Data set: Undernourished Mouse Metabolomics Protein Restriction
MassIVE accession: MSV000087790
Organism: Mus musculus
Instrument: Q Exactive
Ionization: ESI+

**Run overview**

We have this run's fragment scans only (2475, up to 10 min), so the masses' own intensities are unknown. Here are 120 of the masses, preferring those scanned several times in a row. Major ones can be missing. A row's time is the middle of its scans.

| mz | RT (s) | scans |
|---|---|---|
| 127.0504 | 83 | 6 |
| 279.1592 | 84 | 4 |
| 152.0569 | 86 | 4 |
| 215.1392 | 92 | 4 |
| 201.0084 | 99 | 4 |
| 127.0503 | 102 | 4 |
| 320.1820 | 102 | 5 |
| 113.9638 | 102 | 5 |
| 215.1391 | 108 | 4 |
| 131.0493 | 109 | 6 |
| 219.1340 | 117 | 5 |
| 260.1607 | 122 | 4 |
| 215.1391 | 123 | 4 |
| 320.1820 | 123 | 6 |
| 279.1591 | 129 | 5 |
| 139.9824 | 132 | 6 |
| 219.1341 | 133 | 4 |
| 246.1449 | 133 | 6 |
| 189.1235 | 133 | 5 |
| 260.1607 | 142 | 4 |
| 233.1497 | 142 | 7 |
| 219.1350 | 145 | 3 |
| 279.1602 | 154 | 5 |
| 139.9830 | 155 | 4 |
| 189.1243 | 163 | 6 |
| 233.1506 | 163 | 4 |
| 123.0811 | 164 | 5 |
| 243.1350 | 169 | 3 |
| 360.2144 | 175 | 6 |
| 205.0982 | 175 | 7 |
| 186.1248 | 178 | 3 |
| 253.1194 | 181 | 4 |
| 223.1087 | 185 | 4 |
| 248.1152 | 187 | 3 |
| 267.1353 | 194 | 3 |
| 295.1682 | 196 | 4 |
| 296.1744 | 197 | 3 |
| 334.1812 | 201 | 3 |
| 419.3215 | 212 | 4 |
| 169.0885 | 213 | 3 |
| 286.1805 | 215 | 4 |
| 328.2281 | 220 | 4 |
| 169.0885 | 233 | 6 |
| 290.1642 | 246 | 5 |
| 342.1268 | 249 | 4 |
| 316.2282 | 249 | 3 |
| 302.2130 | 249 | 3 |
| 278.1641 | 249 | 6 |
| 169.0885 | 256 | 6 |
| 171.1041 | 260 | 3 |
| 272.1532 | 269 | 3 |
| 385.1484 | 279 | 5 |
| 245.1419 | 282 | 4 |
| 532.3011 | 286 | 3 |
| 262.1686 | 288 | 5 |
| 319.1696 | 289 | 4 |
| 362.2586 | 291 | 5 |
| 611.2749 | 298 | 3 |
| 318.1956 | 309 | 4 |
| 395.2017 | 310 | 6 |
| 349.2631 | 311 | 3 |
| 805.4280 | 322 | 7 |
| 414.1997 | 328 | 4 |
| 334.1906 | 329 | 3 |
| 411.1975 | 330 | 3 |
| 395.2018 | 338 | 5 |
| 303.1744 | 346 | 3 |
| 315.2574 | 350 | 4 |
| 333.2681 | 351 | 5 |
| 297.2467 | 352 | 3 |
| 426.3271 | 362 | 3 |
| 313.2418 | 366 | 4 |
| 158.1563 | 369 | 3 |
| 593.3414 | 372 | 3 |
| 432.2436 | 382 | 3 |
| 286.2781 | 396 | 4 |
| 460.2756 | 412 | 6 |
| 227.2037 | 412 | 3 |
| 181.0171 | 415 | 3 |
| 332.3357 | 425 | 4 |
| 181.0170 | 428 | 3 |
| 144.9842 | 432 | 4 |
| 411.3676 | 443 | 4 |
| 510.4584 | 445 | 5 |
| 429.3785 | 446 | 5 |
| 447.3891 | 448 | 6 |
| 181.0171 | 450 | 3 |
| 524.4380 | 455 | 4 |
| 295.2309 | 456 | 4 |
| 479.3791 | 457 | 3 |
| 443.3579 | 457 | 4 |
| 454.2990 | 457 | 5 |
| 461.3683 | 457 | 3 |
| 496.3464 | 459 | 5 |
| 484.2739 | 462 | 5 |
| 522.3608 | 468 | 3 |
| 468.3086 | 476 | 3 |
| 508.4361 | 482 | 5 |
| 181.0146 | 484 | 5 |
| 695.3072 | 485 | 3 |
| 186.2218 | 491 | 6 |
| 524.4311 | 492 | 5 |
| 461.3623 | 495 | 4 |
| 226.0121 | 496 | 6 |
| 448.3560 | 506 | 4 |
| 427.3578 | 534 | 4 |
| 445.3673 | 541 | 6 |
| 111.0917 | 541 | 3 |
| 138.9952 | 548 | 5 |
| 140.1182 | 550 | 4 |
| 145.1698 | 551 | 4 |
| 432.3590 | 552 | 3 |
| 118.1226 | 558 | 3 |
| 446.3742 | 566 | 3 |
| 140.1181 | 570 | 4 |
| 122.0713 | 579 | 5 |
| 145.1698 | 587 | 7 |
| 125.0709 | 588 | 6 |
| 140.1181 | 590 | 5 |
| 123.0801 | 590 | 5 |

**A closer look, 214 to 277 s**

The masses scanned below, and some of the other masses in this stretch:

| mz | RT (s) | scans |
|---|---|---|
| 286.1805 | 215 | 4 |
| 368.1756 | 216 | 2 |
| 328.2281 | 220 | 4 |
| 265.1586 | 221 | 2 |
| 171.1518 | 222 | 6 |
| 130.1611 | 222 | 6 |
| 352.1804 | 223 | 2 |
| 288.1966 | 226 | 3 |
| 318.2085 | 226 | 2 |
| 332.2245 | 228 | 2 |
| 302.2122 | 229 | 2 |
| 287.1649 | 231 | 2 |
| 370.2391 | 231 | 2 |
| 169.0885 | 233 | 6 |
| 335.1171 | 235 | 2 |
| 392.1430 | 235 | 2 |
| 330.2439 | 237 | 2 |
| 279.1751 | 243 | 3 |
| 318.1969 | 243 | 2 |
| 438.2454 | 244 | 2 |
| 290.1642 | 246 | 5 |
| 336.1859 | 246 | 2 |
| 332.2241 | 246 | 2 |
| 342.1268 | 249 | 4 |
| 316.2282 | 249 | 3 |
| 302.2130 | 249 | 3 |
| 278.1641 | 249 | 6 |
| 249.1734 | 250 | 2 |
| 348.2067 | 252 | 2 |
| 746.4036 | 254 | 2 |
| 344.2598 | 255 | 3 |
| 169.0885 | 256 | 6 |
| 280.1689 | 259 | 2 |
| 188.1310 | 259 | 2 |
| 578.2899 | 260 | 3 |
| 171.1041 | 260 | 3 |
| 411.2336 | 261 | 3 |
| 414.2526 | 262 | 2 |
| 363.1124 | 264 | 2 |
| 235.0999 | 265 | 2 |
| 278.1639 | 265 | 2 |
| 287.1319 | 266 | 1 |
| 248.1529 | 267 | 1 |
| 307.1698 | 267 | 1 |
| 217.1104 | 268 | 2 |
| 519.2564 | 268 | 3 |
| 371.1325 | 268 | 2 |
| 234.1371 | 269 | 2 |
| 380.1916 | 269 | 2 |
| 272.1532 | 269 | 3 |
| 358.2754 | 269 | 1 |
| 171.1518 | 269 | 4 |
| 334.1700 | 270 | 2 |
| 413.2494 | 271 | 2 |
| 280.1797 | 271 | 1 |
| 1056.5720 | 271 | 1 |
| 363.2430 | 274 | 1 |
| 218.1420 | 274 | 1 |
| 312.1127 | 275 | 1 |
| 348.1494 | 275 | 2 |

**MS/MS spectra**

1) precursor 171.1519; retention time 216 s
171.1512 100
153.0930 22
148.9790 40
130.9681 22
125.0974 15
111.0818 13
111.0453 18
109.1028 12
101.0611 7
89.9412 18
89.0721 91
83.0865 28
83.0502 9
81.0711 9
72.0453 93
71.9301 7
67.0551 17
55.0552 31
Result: Small ions: 125.0974 C8H13O+, 111.0818 C7H11O+, 89.0721 C3H9N2O+, 83.0865 C6H11+, 83.0502 C5H7O+, 81.0711 C6H9+, 72.0453 C3H6NO+, 67.0551 C5H7+, 55.0552 C4H7+.

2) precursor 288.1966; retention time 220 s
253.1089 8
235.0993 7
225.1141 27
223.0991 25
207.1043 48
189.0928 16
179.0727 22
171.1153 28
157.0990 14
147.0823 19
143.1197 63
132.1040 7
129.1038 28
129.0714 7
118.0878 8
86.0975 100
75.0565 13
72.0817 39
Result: Small ions: 86.0975 C5H12N+, 75.0565 C2H7N2O+, 72.0817 C4H10N+. Possible markers: 86.0975 (leucine or isoleucine immonium).

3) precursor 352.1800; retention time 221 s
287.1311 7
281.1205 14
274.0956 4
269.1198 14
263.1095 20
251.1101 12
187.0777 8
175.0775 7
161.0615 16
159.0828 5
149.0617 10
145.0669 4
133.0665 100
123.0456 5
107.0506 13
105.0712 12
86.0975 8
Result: Small ions: 105.0712 C8H9+, 86.0975 C5H12N+.

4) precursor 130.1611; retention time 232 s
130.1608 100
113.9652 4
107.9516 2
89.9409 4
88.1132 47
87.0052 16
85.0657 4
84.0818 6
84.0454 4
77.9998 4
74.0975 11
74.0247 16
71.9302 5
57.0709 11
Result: Losses from the precursor: C3H6 to 88.1132, C4H8 to 74.0975. Small ions: 88.1132 C5H14N+, 74.0975 C4H12N+, 57.0709 C4H9+.

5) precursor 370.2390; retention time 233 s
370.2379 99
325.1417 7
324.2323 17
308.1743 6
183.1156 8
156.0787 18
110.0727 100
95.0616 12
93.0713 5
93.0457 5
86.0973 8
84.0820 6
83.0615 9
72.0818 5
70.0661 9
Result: Losses from the precursor: CH2O2 to 324.2323. Small ions: 95.0616 C5H7N2+, 86.0973 C5H12N+, 84.0820 C5H10N+, 83.0615 C4H7N2+, 72.0818 C4H10N+, 70.0661 C4H8N+.

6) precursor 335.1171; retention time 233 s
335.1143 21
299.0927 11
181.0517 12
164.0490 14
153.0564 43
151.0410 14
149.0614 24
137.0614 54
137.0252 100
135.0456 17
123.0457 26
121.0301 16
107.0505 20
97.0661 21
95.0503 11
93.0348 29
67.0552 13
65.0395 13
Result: Tentative composition C14H23O7S+. Another ion of the same compound would help confirm this. Some main peaks are unassigned, so the spectrum may be mixed.

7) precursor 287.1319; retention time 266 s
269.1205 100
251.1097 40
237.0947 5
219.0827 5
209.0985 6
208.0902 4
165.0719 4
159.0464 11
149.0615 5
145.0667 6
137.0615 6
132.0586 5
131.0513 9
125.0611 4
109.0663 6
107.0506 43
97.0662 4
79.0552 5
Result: Likely formula C14H22O4S ([M+H]+, ion C14H23O4S+). (p = 0.73).
Possible structures for C14H22O4S [M+H]+ (probability): CC(C)CSCC1C2OC3(C)CC(=O)C1CC3(O)O2 7%; CCCCSCC1C2OC3(C)CC(=O)C1CC3(O)O2 5%; CCC(C)SCC1C2OC3(C)CC(=O)C1CC3(O)O2 5%; other 83%
Peak formulas, by exact mass: 79.0552 C6H7+; 125.0611 C7H9O2+; 131.0513 C6H11OS+; 159.0464 C7H11O2S+; 165.0719 C10H13S+; 209.0985 C12H17OS+ loss of C2H6O3; 219.0827 C13H15OS+; 237.0947 C13H17O2S+; 251.1097 C14H19O2S+ loss of 2 H2O; 269.1205 C14H21O3S+ loss of H2O

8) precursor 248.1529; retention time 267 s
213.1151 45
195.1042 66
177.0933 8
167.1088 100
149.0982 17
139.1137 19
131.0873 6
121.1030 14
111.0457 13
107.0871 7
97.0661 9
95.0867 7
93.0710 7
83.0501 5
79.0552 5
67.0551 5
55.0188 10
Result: Losses from the precursor: H2O + NH3 to 213.1151. Small ions: 97.0661 C6H9O+, 95.0867 C7H11+, 55.0188 C3H3O+.

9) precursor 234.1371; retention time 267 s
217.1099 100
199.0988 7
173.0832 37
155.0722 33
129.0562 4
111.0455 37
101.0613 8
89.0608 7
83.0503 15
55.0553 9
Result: Losses from the precursor: NH3 to 217.1099. Small ions: 83.0503 C5H7O+, 55.0553 C4H7+.

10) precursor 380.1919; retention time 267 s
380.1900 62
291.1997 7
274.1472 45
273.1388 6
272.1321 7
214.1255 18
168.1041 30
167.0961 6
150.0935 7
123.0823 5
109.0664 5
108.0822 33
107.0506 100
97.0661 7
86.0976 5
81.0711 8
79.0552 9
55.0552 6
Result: The ion is C16H30NO9+. A better scan would help confirm this.

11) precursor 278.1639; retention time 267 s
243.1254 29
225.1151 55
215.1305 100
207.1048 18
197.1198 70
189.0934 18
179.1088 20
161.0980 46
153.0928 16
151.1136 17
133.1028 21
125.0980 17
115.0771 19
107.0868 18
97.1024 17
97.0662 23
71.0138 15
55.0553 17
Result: Losses from the precursor: H2O + NH3 to 243.1254. Small ions: 107.0868 C8H11+, 97.1024 C7H13+, 97.0662 C6H9O+, 71.0138 C3H3O2+, 55.0553 C4H7+.

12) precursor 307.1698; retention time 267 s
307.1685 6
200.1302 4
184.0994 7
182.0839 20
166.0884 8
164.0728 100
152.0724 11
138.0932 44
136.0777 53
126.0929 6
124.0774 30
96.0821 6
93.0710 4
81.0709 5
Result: Small ions: 96.0821 C6H10N+, 81.0709 C6H9+.

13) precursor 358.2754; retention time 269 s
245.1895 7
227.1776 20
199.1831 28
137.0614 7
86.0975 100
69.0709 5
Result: Ranked ion formulas (unconfirmed): C23H36NO2+, score 0.73. If right, neutral C23H35NO2, [M+H]+. Under C23H36NO2+: peaks explained: 245.1895 C17H25O+, 227.1776 C17H23+, 86.0975 C5H12N+, 69.0709 C5H9+.

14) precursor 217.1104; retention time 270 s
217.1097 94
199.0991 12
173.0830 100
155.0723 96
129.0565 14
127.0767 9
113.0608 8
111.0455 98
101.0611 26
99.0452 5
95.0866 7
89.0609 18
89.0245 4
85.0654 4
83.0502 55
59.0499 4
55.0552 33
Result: Losses from the precursor: H2O to 199.0991. Small ions: 127.0767 C7H11O2+, 101.0611 C5H9O2+, 95.0866 C7H11+, 83.0502 C5H7O+, 55.0552 C4H7+.

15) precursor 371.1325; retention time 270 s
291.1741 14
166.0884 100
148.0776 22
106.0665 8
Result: Losses from the precursor: SO3 to 291.1741. Small ions: 106.0665 C7H8N+.

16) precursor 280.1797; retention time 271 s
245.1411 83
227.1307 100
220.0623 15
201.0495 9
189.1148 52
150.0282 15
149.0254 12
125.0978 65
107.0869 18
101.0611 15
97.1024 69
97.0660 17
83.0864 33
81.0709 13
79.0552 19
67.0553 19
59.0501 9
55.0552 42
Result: Losses from the precursor: H2O + NH3 to 245.1411, C3H9NO2 to 189.1148. Small ions: 107.0869 C8H11+, 97.1024 C7H13+, 83.0864 C6H11+, 81.0709 C6H9+, 79.0552 C6H7+, 67.0553 C5H7+, 59.0501 C3H7O+, 55.0552 C4H7+.

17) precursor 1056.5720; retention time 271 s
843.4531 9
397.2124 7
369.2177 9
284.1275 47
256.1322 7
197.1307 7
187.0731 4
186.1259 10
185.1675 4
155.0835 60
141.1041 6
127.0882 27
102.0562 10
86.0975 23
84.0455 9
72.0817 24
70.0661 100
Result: Small ions: 102.0562 C4H8NO2+, 86.0975 C5H12N+, 84.0455 C4H6NO+, 72.0817 C4H10N+, 70.0661 C4H8N+. Possible markers: 86.0975 (leucine or isoleucine immonium), 70.0661 (proline immonium).

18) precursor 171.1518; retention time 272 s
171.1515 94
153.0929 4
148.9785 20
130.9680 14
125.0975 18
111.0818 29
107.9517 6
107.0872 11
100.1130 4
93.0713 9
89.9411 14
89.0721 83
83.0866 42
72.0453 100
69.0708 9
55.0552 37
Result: Small ions: 111.0818 C7H11O+, 89.0721 C3H9N2O+, 83.0866 C6H11+, 72.0453 C3H6NO+, 69.0708 C5H9+, 55.0552 C4H7+.

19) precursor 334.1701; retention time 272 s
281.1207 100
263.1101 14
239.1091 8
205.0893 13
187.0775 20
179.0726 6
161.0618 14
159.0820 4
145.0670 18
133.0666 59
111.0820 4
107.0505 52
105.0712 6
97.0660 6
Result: Tentative composition C15H28NO5S+. This spectrum alone may not be enough to confirm it. (p = 0.66).
Peak formulas, by exact mass: 97.0660 C6H9O+; 105.0712 C8H9+; 145.0670 C7H13OS+; 161.0618 C7H13O2S+; 179.0726 C7H15O3S+; 187.0775 C9H15O2S+; 205.0893 C9H17O3S+; 239.1091 C13H19O2S+; 263.1101 C15H19O2S+; 281.1207 C15H21O3S+ loss of 2 H2O + NH3

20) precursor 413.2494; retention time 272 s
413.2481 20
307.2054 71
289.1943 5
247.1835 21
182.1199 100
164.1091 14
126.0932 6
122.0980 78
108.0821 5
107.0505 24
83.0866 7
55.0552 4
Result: Small ions: 108.0821 C7H10N+, 83.0866 C6H11+.

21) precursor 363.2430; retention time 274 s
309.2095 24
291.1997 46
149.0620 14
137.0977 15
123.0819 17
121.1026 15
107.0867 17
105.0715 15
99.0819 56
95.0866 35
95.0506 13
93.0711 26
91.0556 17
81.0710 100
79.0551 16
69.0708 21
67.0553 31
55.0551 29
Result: Losses from the precursor: 3 H2O to 309.2095. Small ions: 121.1026 C9H13+, 107.0867 C8H11+, 95.0866 C7H11+, 93.0711 C7H9+, 81.0710 C6H9+, 79.0551 C6H7+, 69.0708 C5H9+, 67.0553 C5H7+, 55.0551 C4H7+.

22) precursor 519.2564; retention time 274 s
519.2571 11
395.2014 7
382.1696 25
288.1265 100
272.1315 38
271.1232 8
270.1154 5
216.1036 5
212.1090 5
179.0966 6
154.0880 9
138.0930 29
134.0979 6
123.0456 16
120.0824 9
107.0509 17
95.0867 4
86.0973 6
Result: Tentative composition C24H40KN4O6+. Another ion of the same compound would help confirm this. Some main peaks are unassigned, so the spectrum may be mixed.

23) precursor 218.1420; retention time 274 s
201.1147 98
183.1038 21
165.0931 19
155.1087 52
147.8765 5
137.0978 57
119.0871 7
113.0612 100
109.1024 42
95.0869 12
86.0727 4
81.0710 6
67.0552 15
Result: Losses from the precursor: NH3 to 201.1147, H2O + NH3 to 183.1038. Small ions: 109.1024 C8H13+, 95.0869 C7H11+, 81.0710 C6H9+, 67.0552 C5H7+.

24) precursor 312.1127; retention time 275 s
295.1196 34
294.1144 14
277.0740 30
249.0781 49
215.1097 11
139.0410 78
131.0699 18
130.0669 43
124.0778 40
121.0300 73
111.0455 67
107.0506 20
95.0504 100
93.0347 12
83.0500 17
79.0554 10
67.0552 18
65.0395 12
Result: Losses from the precursor: H2O + NH3 to 277.0740. Small ions: 95.0504 C6H7O+, 93.0347 C6H5O+, 83.0500 C5H7O+, 79.0554 C6H7+, 67.0552 C5H7+, 65.0395 C5H5+.

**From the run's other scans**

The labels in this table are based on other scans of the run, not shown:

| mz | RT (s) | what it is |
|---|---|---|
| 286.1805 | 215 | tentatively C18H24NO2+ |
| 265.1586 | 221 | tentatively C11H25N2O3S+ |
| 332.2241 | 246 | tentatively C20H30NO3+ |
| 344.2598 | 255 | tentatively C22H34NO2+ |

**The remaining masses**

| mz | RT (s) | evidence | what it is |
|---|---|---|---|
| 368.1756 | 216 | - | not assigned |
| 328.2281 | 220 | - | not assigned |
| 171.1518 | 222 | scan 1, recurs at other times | not assigned (perhaps background, or a peak's tail) |
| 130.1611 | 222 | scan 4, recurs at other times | not assigned (perhaps background, or a peak's tail) |
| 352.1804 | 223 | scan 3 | not assigned |
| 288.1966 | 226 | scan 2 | not assigned |
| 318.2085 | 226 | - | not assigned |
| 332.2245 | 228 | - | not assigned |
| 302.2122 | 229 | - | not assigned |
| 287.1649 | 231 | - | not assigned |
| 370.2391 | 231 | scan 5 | not assigned |
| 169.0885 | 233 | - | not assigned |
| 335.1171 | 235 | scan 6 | tentatively C14H23O7S+ (the spectrum may be mixed) |
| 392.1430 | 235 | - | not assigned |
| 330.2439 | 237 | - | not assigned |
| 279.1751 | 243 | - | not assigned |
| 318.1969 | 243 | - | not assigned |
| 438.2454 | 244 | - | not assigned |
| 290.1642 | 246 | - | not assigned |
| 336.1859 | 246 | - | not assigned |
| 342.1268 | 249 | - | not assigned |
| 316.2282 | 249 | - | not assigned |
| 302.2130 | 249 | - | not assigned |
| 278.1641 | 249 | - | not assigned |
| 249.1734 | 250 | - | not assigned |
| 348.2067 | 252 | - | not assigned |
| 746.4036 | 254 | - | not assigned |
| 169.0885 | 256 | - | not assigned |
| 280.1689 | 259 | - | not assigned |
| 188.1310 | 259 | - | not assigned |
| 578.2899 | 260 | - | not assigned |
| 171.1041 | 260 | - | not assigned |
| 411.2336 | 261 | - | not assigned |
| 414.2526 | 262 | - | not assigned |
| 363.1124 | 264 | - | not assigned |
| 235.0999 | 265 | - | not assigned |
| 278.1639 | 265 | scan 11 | not assigned |
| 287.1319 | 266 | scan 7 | probably C14H22O4S [M+H]+ |
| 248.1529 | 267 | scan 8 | not assigned |
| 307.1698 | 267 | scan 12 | not assigned |
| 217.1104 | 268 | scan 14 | not assigned |
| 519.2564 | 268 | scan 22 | tentatively C24H40KN4O6+ (the spectrum may be mixed) |
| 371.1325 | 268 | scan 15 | not assigned |
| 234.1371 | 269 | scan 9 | not assigned |
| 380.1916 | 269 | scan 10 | probably C16H30NO9+ |
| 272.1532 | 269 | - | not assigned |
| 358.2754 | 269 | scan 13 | not assigned |
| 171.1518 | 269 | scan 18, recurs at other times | not assigned (perhaps background, or a peak's tail) |
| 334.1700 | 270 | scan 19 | tentatively C15H28NO5S+ |
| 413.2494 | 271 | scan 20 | not assigned |
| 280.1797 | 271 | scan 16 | not assigned |
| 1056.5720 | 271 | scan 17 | not assigned |
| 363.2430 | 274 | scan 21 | not assigned |
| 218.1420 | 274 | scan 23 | not assigned |
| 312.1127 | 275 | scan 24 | not assigned |
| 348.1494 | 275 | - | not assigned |